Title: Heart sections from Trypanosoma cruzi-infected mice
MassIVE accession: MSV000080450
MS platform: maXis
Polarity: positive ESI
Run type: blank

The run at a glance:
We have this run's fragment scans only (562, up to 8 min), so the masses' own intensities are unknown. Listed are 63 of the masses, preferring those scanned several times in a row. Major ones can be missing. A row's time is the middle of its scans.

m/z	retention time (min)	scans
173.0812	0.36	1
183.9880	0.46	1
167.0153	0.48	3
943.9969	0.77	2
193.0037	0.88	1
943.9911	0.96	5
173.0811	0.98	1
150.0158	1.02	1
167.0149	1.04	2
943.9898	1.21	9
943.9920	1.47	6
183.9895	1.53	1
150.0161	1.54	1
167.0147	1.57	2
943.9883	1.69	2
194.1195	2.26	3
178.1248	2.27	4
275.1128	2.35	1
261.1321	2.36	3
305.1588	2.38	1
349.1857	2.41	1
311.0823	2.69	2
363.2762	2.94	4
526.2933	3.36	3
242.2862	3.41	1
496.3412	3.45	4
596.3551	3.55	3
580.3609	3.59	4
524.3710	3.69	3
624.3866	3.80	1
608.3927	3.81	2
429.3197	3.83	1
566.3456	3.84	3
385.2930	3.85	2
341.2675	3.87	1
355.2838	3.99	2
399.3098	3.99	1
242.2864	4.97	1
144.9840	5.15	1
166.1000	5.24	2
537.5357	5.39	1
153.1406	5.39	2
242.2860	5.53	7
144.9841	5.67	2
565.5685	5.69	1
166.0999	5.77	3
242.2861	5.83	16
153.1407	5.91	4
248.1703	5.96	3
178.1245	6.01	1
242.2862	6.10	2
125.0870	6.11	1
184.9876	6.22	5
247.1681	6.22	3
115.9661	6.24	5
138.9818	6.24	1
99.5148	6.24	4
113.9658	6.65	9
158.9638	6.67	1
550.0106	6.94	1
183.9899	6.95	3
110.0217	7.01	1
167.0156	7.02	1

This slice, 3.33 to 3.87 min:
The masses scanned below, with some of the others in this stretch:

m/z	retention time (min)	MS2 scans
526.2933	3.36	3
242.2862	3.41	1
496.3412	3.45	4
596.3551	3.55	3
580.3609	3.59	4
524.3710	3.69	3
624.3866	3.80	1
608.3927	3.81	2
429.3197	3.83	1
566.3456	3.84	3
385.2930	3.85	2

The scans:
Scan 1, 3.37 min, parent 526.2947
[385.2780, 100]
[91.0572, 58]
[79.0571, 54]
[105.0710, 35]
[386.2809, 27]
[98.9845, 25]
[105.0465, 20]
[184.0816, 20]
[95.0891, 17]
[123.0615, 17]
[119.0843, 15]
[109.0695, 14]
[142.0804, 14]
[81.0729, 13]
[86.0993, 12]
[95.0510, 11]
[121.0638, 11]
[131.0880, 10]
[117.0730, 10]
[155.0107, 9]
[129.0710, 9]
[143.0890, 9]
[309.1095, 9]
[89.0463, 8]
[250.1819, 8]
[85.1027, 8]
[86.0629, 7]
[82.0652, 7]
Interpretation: Fragments are those of a lysophosphatidylethanolamine. Mass fits LPE 22:6, C27H44NO7P, as [M+H]+. The chain is known only by its carbons and double bonds.
Fragment ions:
- m/z 385.2780 C25H37O3+
- m/z 309.1095 C12H22O7P+
- m/z 250.1819 C15H24NO2+
- m/z 155.0107 C3H8O5P+
- m/z 129.0710 C10H9+
- m/z 121.0638 C8H9O+
- m/z 119.0843 C9H11+
- m/z 105.0710 C8H9+
- m/z 98.9845 H4O4P+
- m/z 85.1027 C6H13+
- m/z 82.0652 C5H8N+

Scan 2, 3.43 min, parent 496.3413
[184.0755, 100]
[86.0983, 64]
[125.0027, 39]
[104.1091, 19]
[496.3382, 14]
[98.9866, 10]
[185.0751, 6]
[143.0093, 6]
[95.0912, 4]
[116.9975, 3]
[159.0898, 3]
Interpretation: Composition C24H51NO7P+; not identified further. Estimated probability 1.00. Likely class: Glycerophospholipids.
Fragment ions:
- m/z 496.3382 C24H51NO7P+ precursor
- m/z 184.0755 C12H10NO+
- m/z 143.0093 C2H8O5P+

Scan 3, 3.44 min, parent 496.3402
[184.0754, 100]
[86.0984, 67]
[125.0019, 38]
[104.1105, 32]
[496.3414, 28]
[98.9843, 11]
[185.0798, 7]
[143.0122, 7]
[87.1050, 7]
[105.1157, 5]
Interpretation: Composition C24H51NO7P+; not identified further. Estimated probability 1.00. Likely class: Glycerophospholipids.
Fragment ions:
- m/z 496.3414 C24H51NO7P+ precursor
- m/z 98.9843 H4O4P+

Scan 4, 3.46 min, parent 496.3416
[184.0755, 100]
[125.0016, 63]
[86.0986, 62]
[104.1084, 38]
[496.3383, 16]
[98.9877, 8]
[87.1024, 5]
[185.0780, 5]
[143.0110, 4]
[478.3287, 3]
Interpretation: [M+H]+ of LPC 16:0, C24H50NO7P (rule-based lipid annotation). The spectrum gives chain length, not branching or attachment site.
Fragment ions:
- m/z 496.3383 C24H51NO7P+ precursor
- m/z 184.0755 C12H10NO+
- m/z 104.1084 C5H14NO+

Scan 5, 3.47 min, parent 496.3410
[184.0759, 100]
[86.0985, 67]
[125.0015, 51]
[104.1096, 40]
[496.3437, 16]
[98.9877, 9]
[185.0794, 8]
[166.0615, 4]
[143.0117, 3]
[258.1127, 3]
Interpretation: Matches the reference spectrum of LPC 16:0: C24H51NO7P, ion [M]+. Branching and the place of the chain on the backbone are not determined. Compound class: lysophosphatidylcholine.
Fragment ions:
- m/z 496.3437 C24H51NO7P+ precursor
- m/z 184.0759 C12H10NO+
- m/z 125.0015 C2H6O4P+

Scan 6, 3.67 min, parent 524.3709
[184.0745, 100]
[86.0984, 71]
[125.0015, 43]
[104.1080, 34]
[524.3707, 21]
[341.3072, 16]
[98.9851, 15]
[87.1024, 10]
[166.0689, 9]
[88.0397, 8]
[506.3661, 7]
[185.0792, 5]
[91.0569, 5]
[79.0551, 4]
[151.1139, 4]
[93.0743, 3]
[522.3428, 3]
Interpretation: Level 3: LPC 18:0 | C26H54NO7P | [M+H]+. Branching and the place of the chain on the backbone are not determined.
Fragment ions:
- m/z 524.3707 C26H55NO7P+ precursor
- m/z 506.3661 C26H53NO6P+ (H2O lost)
- m/z 341.3072 C21H41O3+
- m/z 125.0015 C2H6O4P+
- m/z 104.1080 C5H14NO+
- m/z 98.9851 H4O4P+
- m/z 88.0397 C3H6NO2+
- m/z 79.0551 C6H7+

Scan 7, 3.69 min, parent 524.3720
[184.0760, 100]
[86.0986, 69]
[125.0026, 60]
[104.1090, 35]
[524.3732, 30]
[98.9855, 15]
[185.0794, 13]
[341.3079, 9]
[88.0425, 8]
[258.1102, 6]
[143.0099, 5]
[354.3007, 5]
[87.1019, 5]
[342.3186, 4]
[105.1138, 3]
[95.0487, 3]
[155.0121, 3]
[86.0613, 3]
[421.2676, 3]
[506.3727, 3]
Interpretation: [M+H]+ of LPC 18:0, C26H54NO7P; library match, given at the level the spectrum supports. Alternative with the same formula: LPC 18:0 or its isomer PC O-18:0. Class: lysophosphatidylcholine.
Fragment ions:
- m/z 524.3732 C26H55NO7P+ precursor
- m/z 184.0760 C12H10NO+
- m/z 143.0099 C2H8O5P+
- m/z 98.9855 H4O4P+

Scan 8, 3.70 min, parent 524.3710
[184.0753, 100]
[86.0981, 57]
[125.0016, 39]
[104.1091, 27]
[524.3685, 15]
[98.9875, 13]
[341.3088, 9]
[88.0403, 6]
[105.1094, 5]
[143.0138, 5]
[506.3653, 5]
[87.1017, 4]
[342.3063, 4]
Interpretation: C26H54NO7P, seen as [M+H]+: LPC 18:0. Branching and the place of the chain on the backbone are not determined. (lysophosphatidylcholine).
Fragment ions:
- m/z 524.3685 C26H55NO7P+ precursor
- m/z 506.3653 C26H53NO6P+ (H2O lost)
- m/z 125.0016 C2H6O4P+
- m/z 88.0403 C3H6NO2+
- m/z 86.0981 C5H12N+

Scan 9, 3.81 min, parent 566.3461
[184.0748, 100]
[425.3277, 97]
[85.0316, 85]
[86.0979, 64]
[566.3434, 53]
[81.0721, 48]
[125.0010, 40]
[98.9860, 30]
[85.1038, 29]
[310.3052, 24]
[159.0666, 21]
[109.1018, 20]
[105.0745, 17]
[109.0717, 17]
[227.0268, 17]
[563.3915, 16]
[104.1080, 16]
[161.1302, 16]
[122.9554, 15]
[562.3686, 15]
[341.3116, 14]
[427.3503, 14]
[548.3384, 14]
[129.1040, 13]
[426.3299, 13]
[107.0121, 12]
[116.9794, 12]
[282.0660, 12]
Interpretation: Composition C27H53NO9P+; not identified further. Estimated probability 0.95. Likely class: Glycerophospholipids.
Fragment ions:
- m/z 566.3434 C27H53NO9P+ precursor
- m/z 548.3384 C27H51NO8P+ (H2O lost)
- m/z 425.3277 C25H45O5+
- m/z 159.0666 C7H11O4+
- m/z 125.0010 C2H6O4P+
- m/z 109.1018 C8H13+
- m/z 104.1080 C5H14NO+
- m/z 86.0979 C5H12N+

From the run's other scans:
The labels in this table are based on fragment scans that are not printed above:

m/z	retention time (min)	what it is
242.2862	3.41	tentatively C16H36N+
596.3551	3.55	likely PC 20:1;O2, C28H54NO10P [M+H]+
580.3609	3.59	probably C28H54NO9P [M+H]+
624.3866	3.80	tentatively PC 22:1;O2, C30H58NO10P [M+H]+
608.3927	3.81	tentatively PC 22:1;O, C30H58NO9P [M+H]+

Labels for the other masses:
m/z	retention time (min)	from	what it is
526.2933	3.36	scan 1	LPE 22:6, C27H44NO7P [M+H]+
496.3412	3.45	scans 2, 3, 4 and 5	LPC 16:0, C24H50NO7P [M+H]+
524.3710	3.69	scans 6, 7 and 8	LPC 18:0, C26H54NO7P [M+H]+
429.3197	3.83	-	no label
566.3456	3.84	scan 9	C27H53NO9P+
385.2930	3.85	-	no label